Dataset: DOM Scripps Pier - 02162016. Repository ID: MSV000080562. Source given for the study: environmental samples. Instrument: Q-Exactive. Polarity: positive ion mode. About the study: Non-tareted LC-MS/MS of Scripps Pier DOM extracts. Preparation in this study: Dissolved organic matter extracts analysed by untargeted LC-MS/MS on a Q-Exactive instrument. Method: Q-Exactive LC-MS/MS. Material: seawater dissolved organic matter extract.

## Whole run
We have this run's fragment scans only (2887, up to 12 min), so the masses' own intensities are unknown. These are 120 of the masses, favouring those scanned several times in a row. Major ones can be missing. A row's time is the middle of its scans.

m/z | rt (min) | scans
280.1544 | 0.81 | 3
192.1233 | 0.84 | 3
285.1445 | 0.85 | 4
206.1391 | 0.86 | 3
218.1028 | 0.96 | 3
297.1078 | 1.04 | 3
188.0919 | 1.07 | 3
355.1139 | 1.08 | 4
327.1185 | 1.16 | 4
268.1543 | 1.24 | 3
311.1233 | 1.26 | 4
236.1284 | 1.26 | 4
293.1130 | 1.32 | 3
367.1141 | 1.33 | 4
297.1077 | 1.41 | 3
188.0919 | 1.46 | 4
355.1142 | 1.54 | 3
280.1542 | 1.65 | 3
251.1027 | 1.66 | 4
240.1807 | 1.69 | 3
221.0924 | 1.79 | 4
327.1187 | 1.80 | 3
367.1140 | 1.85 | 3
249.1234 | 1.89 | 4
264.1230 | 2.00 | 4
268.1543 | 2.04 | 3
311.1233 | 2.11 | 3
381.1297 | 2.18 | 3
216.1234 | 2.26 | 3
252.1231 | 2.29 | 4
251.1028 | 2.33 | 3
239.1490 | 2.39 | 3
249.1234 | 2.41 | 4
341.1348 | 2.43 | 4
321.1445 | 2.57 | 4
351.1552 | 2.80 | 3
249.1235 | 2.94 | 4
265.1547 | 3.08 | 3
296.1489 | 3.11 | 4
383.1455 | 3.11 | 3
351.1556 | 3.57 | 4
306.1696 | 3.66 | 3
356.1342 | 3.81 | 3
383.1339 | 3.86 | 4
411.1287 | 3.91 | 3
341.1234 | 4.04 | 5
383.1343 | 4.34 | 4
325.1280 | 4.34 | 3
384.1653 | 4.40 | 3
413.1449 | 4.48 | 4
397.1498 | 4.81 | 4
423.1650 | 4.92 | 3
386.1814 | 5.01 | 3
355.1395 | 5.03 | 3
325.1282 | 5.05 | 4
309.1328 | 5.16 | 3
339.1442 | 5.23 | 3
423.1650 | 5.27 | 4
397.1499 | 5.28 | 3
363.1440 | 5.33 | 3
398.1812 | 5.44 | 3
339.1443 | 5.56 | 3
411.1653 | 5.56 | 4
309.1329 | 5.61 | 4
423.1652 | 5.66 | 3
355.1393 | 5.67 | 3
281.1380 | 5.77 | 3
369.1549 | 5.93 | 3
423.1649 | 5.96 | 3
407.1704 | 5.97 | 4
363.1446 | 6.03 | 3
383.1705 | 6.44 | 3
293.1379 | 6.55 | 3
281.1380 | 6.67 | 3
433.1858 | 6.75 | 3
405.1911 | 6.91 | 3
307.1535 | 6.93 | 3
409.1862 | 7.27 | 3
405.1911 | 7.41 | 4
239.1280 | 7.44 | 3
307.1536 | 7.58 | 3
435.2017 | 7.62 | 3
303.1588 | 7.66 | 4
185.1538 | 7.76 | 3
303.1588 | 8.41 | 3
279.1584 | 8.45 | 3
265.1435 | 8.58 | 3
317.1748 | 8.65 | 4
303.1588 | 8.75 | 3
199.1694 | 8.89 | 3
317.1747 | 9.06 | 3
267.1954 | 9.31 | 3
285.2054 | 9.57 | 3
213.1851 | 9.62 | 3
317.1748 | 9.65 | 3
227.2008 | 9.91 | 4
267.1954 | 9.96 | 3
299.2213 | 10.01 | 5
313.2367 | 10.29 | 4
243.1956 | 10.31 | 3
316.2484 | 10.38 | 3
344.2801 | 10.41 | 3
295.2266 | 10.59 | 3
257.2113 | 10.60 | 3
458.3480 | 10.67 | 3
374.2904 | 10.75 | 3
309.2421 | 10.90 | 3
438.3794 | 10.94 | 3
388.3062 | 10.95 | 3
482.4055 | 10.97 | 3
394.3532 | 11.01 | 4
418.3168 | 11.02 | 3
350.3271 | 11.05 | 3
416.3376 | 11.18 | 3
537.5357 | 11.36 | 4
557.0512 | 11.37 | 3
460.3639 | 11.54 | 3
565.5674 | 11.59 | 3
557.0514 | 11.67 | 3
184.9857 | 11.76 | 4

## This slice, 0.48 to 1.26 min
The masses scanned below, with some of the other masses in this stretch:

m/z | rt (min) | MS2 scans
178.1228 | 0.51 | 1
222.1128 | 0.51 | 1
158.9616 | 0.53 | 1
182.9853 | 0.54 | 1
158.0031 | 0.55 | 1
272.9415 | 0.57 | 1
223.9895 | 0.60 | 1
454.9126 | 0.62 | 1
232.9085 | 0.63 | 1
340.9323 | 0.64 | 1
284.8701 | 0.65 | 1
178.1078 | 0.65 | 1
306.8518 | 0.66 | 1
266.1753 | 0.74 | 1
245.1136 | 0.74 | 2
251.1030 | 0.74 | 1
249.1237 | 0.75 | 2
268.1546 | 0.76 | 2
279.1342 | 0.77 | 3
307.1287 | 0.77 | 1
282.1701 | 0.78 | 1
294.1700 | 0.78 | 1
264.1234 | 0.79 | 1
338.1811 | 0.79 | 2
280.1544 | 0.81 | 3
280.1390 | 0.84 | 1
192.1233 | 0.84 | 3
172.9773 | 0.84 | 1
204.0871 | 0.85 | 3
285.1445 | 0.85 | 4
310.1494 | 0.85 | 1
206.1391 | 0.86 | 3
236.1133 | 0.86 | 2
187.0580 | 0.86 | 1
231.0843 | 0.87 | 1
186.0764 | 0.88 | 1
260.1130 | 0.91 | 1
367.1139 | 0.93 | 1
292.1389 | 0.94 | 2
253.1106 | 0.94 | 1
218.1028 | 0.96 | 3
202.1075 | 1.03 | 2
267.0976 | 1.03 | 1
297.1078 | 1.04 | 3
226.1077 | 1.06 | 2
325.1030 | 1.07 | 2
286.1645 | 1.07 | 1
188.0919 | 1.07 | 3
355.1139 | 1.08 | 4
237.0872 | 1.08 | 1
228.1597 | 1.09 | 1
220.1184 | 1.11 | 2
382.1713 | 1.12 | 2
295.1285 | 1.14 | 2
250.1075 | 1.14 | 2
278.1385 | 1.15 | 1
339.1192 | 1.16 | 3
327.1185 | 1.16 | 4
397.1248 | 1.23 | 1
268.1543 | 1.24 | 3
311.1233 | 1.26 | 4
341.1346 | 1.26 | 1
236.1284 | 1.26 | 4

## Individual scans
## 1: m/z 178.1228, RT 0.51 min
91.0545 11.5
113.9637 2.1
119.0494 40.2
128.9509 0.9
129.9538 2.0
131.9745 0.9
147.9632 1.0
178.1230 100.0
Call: The ion is C11H16NO+. (p = 1.00).
Peak assignments: 178.1230 precursor; 119.0494 C8H7O+ (C3H9N lost); 91.0545 C7H7+ (C4H9NO lost)
Chance of each structure for C11H16NO [M]+: trimethyl(phenacyl)azanium, C[N+](C)(C)CC(=O)c1ccccc1 (0.21); not listed (0.79)

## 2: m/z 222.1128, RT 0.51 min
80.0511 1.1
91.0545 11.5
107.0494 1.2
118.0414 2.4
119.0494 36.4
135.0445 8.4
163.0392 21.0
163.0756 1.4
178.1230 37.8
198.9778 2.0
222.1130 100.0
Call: The ion is C12H16NO3+. (p = 1.00).
Peak assignments: 222.1130 precursor; 178.1230 C11H16NO+ (CO2 lost); 163.0392 C9H7O3+ (C3H9N lost); 135.0445 C8H7O2+ (C4H9NO lost); 119.0494 C8H7O+; 91.0545 C7H7+

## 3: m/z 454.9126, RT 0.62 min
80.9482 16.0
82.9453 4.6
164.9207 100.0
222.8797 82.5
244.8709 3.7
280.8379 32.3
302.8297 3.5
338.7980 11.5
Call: Likely inorganic or metal-containing ion. (p = 0.80)

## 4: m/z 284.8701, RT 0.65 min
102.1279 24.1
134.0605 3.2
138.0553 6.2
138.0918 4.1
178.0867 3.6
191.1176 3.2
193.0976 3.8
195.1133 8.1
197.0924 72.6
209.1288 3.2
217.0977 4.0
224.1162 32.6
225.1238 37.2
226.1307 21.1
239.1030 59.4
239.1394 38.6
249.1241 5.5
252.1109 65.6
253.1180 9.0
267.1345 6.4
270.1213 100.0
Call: No annotation.

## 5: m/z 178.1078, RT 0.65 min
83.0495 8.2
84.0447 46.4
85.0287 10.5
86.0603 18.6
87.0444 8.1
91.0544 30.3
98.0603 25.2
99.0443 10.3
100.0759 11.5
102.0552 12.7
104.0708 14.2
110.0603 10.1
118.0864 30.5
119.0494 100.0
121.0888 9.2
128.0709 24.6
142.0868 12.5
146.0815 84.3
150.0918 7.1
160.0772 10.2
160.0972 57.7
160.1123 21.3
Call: Ion C7H16NO4+, likely [M+H]+ of C7H15NO4; structure open. (p = 0.91). Likely class: Organooxygen compounds.
Peak assignments: 160.0972 C7H14NO3+ (H2O lost); 146.0815 C6H12NO3+ (CH4O lost); 142.0868 C7H12NO2+ (2 H2O lost); 128.0709 C6H10NO2+; 118.0864 C5H12NO2+ (C2H4O2 lost); 110.0603 C6H8NO+; 104.0708 C4H10NO2+ (C3H6O2 lost); 102.0552 C4H8NO2+ (C3H8O2 lost); 100.0759 C5H10NO+ (C2H6O3 lost); 99.0443 C5H7O2+; 98.0603 C5H8NO+; 87.0444 C4H7O2+ (C3H9NO2 lost); 86.0603 C4H8NO+ (C3H8O3 lost); 85.0287 C4H5O2+; 84.0447 C4H6NO+; 83.0495 C5H7O+

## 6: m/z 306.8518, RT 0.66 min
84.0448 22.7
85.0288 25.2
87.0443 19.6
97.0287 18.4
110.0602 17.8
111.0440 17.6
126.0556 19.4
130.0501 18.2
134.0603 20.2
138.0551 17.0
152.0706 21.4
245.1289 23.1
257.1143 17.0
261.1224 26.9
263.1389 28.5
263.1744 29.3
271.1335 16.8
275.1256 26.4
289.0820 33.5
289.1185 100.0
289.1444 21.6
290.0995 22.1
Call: By mass alone: 97.0287 C5H5O2+, 87.0443 C4H7O2+, 85.0288 C4H5O2+, 84.0448 C4H6NO+. Possible markers: 84.0448 (glutamate or glutamine fragment).

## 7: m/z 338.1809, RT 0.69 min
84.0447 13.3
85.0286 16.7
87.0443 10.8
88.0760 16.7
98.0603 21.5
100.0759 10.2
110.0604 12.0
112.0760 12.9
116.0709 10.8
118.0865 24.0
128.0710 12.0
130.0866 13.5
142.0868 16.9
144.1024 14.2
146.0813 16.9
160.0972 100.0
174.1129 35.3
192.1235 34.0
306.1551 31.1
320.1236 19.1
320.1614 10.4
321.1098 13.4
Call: Ion C14H28NO8+, likely [M+H]+ of C14H27NO8; structure open. (p = 0.87).
Peak assignments: 306.1551 C13H24NO7+ (CH4O lost); 192.1235 C8H18NO4+; 174.1129 C8H16NO3+; 160.0972 C7H14NO3+; 146.0813 C6H12NO3+; 144.1024 C7H14NO2+; 142.0868 C7H12NO2+; 130.0866 C6H12NO2+; 128.0710 C6H10NO2+; 118.0865 C5H12NO2+; 116.0709 C5H10NO2+; 112.0760 C6H10NO+; 110.0604 C6H8NO+; 100.0759 C5H10NO+; 98.0603 C5H8NO+; 88.0760 C4H10NO+; 87.0443 C4H7O2+; 85.0286 C4H5O2+; 84.0447 C4H6NO+

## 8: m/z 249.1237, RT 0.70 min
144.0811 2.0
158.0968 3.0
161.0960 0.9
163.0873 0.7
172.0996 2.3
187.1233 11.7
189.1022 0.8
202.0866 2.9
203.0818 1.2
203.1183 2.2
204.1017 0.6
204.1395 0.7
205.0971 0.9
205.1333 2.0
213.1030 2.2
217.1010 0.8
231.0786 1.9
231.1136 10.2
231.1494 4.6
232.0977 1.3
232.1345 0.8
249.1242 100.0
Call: The ion is C13H17N2O3+. (p = 0.99).
Peak assignments: 249.1242 precursor; 232.0977 C13H14NO3+ (NH3 lost); 231.1136 C13H15N2O2+ (H2O lost); 213.1030 C13H13N2O+ (2 H2O lost); 205.1333 C12H17N2O+ (CO2 lost); 205.0971 C11H13N2O2+ (C2H4O lost); 204.1017 C12H14NO2+ (CH3NO lost); 203.1183 C12H15N2O+ (CH2O2 lost); 203.0818 C11H11N2O2+ (C2H6O lost); 202.0866 C12H12NO2+ (CH5NO lost); 189.1022 C11H13N2O+ (C2H4O2 lost); 187.1233 C12H15N2+ (CH2O3 lost); 172.0996 C11H12N2+•; 163.0873 C9H11N2O+ (C4H6O2 lost); 161.0960 C11H13O+ (C2H4N2O2 lost); 158.0968 C11H12N+ (C2H5NO3 lost); 144.0811 C10H10N+

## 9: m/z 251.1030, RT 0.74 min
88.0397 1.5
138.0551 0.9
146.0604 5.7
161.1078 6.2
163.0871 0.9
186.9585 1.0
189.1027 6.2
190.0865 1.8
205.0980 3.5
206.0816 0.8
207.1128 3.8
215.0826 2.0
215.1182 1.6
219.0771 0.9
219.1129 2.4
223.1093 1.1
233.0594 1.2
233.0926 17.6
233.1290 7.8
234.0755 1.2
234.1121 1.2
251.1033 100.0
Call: The ion is C12H15N2O4+. (p = 1.00).
Peak assignments: 251.1033 precursor; 234.0755 C12H12NO4+ (NH3 lost); 233.0926 C12H13N2O3+ (H2O lost); 219.0771 C11H11N2O3+ (CH4O lost); 215.0826 C12H11N2O2+ (2 H2O lost); 207.1128 C11H15N2O2+ (CO2 lost); 206.0816 C11H12NO3+ (CH3NO lost); 205.0980 C11H13N2O2+ (CH2O2 lost); 190.0865 C11H12NO2+ (CH3NO2 lost); 189.1027 C11H13N2O+ (CH2O3 lost); 163.0871 C9H11N2O+ (C3H4O3 lost); 161.1078 C10H13N2+ (C2H2O4 lost); 146.0604 C9H8NO+; 138.0551 C7H8NO2+; 88.0397 C3H6NO2+

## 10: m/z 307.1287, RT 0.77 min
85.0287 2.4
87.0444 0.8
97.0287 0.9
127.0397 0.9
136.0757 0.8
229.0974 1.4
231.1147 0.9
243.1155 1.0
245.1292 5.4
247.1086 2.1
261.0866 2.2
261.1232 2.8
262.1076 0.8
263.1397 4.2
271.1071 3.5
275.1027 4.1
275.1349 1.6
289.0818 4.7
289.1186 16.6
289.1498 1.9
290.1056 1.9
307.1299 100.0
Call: The ion is C15H19N2O5+. (p = 1.00).
Peak assignments: 307.1299 precursor; 289.1186 C15H17N2O4+ (H2O lost); 275.1027 C14H15N2O4+ (CH4O lost); 263.1397 C14H19N2O3+ (CO2 lost); 262.1076 C14H16NO4+ (CH3NO lost); 261.1232 C14H17N2O3+ (CH2O2 lost); 261.0866 C13H13N2O4+ (C2H6O lost); 247.1086 C13H15N2O3+ (C2H4O2 lost); 245.1292 C14H17N2O2+ (CH2O3 lost); 229.0974 C13H13N2O2+ (C2H6O3 lost); 136.0757 C8H10NO+; 127.0397 C6H7O3+; 97.0287 C5H5O2+; 87.0444 C4H7O2+; 85.0287 C4H5O2+

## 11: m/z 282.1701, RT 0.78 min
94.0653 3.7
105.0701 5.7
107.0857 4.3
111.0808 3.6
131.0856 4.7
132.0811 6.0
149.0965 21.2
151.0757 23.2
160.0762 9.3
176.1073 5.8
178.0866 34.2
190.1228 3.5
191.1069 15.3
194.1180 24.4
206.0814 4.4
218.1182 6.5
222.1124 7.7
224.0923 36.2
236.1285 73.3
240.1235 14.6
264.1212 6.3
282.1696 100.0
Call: The ion is C15H24NO4+. (p = 1.00).
Peak assignments: 282.1696 precursor; 240.1235 C12H18NO4+ (C3H6 lost); 236.1285 C13H18NO3+ (C2H6O lost); 224.0923 C11H14NO4+ (C4H10 lost); 222.1124 C12H16NO3+ (C3H8O lost); 218.1182 C13H16NO2+; 194.1180 C11H16NO2+ (C4H8O2 lost); 191.1069 C12H15O2+ (C3H9NO2 lost); 190.1228 C12H16NO+ (C3H8O3 lost); 178.0866 C10H12NO2+; 176.1073 C11H14NO+; 151.0757 C9H11O2+; 149.0965 C10H13O+; 132.0811 C9H10N+; 131.0856 C10H11+; 111.0808 C7H11O+; 107.0857 C8H11+; 105.0701 C8H9+; 94.0653 C6H8N+

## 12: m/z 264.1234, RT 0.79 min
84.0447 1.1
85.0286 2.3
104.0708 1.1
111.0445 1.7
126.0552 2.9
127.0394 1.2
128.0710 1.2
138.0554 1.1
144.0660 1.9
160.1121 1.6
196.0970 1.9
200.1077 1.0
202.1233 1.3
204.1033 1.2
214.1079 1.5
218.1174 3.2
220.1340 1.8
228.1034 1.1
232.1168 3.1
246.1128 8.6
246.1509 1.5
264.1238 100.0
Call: The ion is C14H18NO4+. (p = 1.00).
Peak assignments: 264.1238 precursor; 246.1128 C14H16NO3+ (H2O lost); 220.1340 C13H18NO2+ (CO2 lost); 218.1174 C13H16NO2+ (CH2O2 lost); 214.1079 C10H16NO4+ (C4H2 lost); 202.1233 C13H16NO+ (CH2O3 lost); 200.1077 C13H14NO+ (CH2O2 + H2O lost); 196.0970 C10H14NO3+ (C4H4O lost); 160.1121 C11H14N+; 144.0660 C6H10NO3+; 138.0554 C7H8NO2+; 128.0710 C6H10NO2+; 127.0394 C6H7O3+; 126.0552 C6H8NO2+; 111.0445 C6H7O2+; 104.0708 C4H10NO2+; 85.0286 C4H5O2+; 84.0447 C4H6NO+

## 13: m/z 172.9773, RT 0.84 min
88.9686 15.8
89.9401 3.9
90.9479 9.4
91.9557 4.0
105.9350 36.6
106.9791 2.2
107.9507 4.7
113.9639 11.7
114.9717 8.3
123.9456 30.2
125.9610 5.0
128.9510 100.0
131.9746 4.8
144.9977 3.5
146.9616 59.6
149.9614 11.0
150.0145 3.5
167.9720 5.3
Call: Likely inorganic or metal-containing ion. (p = 0.80)

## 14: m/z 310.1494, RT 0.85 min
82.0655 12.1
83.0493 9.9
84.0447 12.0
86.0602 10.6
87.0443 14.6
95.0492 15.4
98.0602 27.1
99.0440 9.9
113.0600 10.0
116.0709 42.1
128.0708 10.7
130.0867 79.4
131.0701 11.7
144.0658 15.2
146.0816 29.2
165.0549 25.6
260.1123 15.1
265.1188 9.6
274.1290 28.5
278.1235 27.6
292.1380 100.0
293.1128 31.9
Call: Ion C12H24NO8+, likely [M+H]+ of C12H23NO8; structure open. (p = 0.85).
Peak assignments: 278.1235 C11H20NO7+ (CH4O lost); 274.1290 C12H20NO6+ (2 H2O lost); 260.1123 C11H18NO6+; 165.0549 C9H9O3+; 146.0816 C6H12NO3+; 144.0658 C6H10NO3+; 131.0701 C6H11O3+; 130.0867 C6H12NO2+; 128.0708 C6H10NO2+; 116.0709 C5H10NO2+; 113.0600 C6H9O2+; 99.0440 C5H7O2+; 98.0602 C5H8NO+; 95.0492 C6H7O+; 87.0443 C4H7O2+; 86.0602 C4H8NO+; 84.0447 C4H6NO+; 83.0493 C5H7O+; 82.0655 C5H8N+

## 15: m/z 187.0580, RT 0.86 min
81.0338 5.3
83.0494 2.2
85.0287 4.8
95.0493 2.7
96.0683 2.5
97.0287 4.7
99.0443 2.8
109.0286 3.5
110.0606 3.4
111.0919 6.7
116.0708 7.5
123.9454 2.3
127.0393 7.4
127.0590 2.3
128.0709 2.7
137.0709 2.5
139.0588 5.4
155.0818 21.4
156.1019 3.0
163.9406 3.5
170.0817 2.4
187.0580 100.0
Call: Tentative composition C6H12NaO5+. This scan alone may not settle the call.

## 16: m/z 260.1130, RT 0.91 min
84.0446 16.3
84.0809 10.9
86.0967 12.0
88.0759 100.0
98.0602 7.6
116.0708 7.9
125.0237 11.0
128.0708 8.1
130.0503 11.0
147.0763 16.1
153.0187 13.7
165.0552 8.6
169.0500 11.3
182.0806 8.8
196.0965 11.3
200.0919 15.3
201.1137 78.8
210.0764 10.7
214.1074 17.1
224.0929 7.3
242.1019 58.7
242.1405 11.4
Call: Precursor loses H2O to 242.1019, CH2O2 to 214.1074, C2H4O2 to 200.0919, CH2O2 + H2O to 196.0965. By mass alone: 169.0500 C8H9O4+, 130.0503 C5H8NO3+, 128.0708 C6H10NO2+, 125.0237 C6H5O3+, 116.0708 C5H10NO2+, 98.0602 C5H8NO+, 88.0759 C4H10NO+, 86.0967 C5H12N+, 84.0809 C5H10N+, 84.0446 C4H6NO+. Possible markers: 84.0446 (glutamate or glutamine fragment).

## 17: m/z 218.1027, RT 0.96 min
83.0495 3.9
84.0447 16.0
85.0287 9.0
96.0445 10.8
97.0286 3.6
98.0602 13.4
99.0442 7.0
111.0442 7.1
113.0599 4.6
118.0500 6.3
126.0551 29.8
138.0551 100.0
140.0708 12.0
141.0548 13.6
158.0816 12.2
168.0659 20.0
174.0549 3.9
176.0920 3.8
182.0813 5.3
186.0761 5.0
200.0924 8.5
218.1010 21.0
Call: The ion is C9H16NO5+. (p = 1.00).
Peak assignments: 218.1010 precursor; 200.0924 C9H14NO4+ (H2O lost); 186.0761 C8H12NO4+ (CH4O lost); 182.0813 C9H12NO3+ (2 H2O lost); 168.0659 C8H10NO3+; 158.0816 C7H12NO3+ (C2H4O2 lost); 141.0548 C7H9O3+ (C2H7NO2 lost); 140.0708 C7H10NO2+ (C2H6O3 lost); 138.0551 C7H8NO2+; 126.0551 C6H8NO2+ (C3H8O3 lost); 118.0500 C4H8NO3+; 113.0599 C6H9O2+; 111.0442 C6H7O2+; 99.0442 C5H7O2+; 98.0602 C5H8NO+; 96.0445 C5H6NO+; 85.0287 C4H5O2+; 84.0447 C4H6NO+

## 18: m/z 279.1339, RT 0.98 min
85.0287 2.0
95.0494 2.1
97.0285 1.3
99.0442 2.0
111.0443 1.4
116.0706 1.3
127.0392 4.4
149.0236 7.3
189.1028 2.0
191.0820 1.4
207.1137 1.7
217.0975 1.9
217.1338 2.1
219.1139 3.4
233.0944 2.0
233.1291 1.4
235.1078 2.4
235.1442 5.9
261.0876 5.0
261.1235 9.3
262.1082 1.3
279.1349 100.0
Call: The ion is C14H19N2O4+. (p = 0.98).
Peak assignments: 279.1349 precursor; 262.1082 C14H16NO4+ (NH3 lost); 261.1235 C14H17N2O3+ (H2O lost); 235.1442 C13H19N2O2+ (CO2 lost); 235.1078 C12H15N2O3+ (C2H4O lost); 233.1291 C13H17N2O2+ (CH2O2 lost); 219.1139 C12H15N2O2+ (C2H4O2 lost); 217.1338 C13H17N2O+ (CH2O3 lost); 217.0975 C12H13N2O2+ (C2H6O2 lost); 207.1137 C11H15N2O2+ (C3H4O2 lost); 191.0820 C10H11N2O2+ (C4H8O2 lost); 189.1028 C11H13N2O+ (C3H6O3 lost); 149.0236 C8H5O3+; 127.0392 C6H7O3+; 116.0706 C5H10NO2+; 111.0443 C6H7O2+; 99.0442 C5H7O2+; 97.0285 C5H5O2+; 95.0494 C6H7O+; 85.0287 C4H5O2+

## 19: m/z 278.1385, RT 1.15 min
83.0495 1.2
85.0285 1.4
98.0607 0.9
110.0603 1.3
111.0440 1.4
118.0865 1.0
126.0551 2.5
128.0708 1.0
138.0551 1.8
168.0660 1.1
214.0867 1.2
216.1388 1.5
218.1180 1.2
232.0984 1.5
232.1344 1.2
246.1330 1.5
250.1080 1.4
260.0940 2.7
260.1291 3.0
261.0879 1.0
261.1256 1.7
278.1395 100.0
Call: The ion is C15H20NO4+. (p = 0.97).
Peak assignments: 278.1395 precursor; 260.1291 C15H18NO3+ (H2O lost); 250.1080 C13H16NO4+ (C2H4 lost); 232.1344 C14H18NO2+ (CH2O2 lost); 218.1180 C13H16NO2+ (C2H4O2 lost); 216.1388 C14H18NO+ (CH2O3 lost); 214.0867 C13H12NO2+; 168.0660 C8H10NO3+; 138.0551 C7H8NO2+; 128.0708 C6H10NO2+; 126.0551 C6H8NO2+; 118.0865 C5H12NO2+; 111.0440 C6H7O2+; 110.0603 C6H8NO+; 98.0607 C5H8NO+; 85.0285 C4H5O2+; 83.0495 C5H7O+

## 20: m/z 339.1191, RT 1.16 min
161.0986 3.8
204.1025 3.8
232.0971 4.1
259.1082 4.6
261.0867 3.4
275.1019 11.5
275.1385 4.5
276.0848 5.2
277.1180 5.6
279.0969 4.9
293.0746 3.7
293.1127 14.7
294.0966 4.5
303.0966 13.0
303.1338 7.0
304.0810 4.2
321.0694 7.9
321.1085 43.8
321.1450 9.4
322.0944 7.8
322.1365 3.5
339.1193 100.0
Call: Ion C15H19N2O7+, likely [M+H]+ of C15H18N2O7; structure open.

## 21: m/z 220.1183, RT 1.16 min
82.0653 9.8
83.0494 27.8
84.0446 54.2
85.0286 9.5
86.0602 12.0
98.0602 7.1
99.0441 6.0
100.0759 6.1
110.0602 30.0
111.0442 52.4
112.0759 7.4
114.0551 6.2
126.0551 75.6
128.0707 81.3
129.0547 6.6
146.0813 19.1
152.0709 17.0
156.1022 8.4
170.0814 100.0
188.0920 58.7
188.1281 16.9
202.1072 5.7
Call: Ion C9H18NO5+, likely [M+H]+ of C9H17NO5; structure open. (p = 0.99). Likely class: Organooxygen compounds.
Peak assignments: 202.1072 C9H16NO4+ (H2O lost); 188.0920 C8H14NO4+ (CH4O lost); 170.0814 C8H12NO3+; 156.1022 C8H14NO2+ (CH2O2 + H2O lost); 152.0709 C8H10NO2+; 146.0813 C6H12NO3+ (C3H6O2 lost); 129.0547 C6H9O3+ (C3H9NO2 lost); 128.0707 C6H10NO2+ (C3H8O3 lost); 126.0551 C6H8NO2+; 114.0551 C5H8NO2+; 112.0759 C6H10NO+; 111.0442 C6H7O2+; 110.0602 C6H8NO+; 100.0759 C5H10NO+; 99.0441 C5H7O2+; 98.0602 C5H8NO+; 86.0602 C4H8NO+; 85.0286 C4H5O2+; 84.0446 C4H6NO+; 83.0494 C5H7O+; 82.0653 C5H8N+

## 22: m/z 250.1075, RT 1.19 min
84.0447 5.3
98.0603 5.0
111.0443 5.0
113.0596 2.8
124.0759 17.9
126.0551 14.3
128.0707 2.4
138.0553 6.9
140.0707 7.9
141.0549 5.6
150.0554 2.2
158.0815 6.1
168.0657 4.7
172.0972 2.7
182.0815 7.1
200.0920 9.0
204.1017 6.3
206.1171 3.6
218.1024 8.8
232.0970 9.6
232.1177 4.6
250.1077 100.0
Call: The ion is C13H16NO4+. (p = 0.99).
Peak assignments: 250.1077 precursor; 232.0970 C13H14NO3+ (H2O lost); 206.1171 C12H16NO2+ (CO2 lost); 204.1017 C12H14NO2+ (CH2O2 lost); 200.0920 C9H14NO4+ (C4H2 lost); 182.0815 C9H12NO3+ (C4H4O lost); 168.0657 C8H10NO3+ (C5H6O lost); 158.0815 C7H12NO3+ (C6H4O lost); 150.0554 C8H8NO2+; 141.0549 C7H9O3+; 140.0707 C7H10NO2+; 138.0553 C7H8NO2+; 128.0707 C6H10NO2+; 126.0551 C6H8NO2+; 124.0759 C7H10NO+; 113.0596 C6H9O2+; 111.0443 C6H7O2+; 98.0603 C5H8NO+; 84.0447 C4H6NO+

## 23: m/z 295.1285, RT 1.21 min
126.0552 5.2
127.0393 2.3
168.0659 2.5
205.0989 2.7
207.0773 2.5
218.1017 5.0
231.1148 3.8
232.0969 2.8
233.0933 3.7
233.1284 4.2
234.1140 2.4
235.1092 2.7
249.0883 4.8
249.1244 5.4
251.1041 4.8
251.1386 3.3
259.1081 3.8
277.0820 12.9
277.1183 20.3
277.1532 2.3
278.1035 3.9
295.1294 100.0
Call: Tentative composition C14H19N2O5+. This scan alone may not settle the call. (p = 0.89).
Peak assignments: 295.1294 precursor; 278.1035 C14H16NO5+ (NH3 lost); 277.1183 C14H17N2O4+ (H2O lost); 259.1081 C14H15N2O3+ (2 H2O lost); 251.1386 C13H19N2O3+ (CO2 lost); 249.1244 C13H17N2O3+ (CH2O2 lost); 249.0883 C12H13N2O4+ (C2H6O lost); 233.1284 C13H17N2O2+ (CH2O3 lost); 233.0933 C12H13N2O3+ (C2H6O2 lost); 232.0969 C13H14NO3+ (CH5NO2 lost); 218.1017 C9H16NO5+ (C5H3N lost); 207.0773 C10H11N2O3+ (C4H8O2 lost); 168.0659 C8H10NO3+; 127.0393 C6H7O3+; 126.0552 C6H8NO2+

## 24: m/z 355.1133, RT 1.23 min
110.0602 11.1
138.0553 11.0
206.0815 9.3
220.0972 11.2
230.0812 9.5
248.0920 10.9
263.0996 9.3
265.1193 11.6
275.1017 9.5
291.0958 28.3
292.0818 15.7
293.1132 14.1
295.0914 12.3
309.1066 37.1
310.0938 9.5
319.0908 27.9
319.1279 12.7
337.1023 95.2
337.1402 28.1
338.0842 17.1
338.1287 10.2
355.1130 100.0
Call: Ion C15H19N2O8+, likely [M+H]+ of C15H18N2O8; structure open.

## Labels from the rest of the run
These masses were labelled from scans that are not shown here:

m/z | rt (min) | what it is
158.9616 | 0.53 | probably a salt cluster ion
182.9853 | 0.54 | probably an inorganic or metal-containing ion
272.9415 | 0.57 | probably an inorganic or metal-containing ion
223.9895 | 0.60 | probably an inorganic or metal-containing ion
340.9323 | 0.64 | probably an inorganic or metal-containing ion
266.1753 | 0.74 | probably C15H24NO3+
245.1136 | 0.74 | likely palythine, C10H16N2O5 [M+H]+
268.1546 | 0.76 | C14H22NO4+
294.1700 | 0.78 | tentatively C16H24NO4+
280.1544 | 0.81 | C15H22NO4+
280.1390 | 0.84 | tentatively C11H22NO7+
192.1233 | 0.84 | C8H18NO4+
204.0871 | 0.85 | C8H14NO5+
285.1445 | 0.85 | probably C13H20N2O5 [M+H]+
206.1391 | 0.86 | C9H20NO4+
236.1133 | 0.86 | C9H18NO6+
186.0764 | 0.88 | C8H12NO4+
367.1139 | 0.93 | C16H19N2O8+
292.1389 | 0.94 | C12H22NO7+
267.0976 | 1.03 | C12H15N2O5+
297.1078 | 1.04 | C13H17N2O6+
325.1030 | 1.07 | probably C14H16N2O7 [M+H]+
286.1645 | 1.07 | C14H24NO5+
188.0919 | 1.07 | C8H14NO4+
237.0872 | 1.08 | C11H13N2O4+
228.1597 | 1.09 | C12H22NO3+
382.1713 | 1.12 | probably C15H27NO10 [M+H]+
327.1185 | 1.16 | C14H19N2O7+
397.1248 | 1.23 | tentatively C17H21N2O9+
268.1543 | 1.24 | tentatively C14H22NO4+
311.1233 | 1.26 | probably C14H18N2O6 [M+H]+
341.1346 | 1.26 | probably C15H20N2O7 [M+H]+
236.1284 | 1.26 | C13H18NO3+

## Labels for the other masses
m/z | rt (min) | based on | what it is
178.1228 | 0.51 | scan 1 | C11H16NO+
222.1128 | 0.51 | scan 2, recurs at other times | C12H16NO3+ (perhaps background, or a peak's tail)
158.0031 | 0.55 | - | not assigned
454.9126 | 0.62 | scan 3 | probably an inorganic or metal-containing ion
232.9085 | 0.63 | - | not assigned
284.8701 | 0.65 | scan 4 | not assigned
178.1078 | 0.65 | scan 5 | probably C7H15NO4 [M+H]+
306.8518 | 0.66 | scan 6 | not assigned
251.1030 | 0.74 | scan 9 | C12H15N2O4+
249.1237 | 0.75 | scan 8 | C13H17N2O3+
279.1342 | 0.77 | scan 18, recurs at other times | C14H19N2O4+ (perhaps background, or a peak's tail)
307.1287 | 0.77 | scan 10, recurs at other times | C15H19N2O5+ (perhaps background, or a peak's tail)
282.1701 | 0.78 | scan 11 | C15H24NO4+
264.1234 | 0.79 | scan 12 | C14H18NO4+
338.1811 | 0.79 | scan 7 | probably C14H27NO8 [M+H]+
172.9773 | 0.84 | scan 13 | probably an inorganic or metal-containing ion
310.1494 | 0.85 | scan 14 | probably C12H23NO8 [M+H]+
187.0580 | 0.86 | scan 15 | tentatively C6H12NaO5+
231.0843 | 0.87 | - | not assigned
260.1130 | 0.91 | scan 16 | not assigned
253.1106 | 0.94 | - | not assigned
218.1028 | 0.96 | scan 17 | C9H16NO5+
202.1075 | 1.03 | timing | probably [M+H-H2O]+ of the molecule that gives 220.1184 (C9H17NO5)
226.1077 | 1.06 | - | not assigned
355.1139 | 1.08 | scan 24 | probably C15H18N2O8 [M+H]+
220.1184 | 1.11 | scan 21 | probably C9H17NO5 [M+H]+
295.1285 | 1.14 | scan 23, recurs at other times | tentatively C14H19N2O5+ (perhaps background, or a peak's tail)
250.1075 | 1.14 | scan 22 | C13H16NO4+
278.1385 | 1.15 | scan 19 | C15H20NO4+
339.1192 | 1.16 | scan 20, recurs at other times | probably C15H18N2O7 [M+H]+ (perhaps background, or a peak's tail)

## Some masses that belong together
- At 1.11 min, 2 masses probably come from one molecule, C9H17NO5: 220.1184 [M+H]+ and 202.1075 [M+H-H2O]+.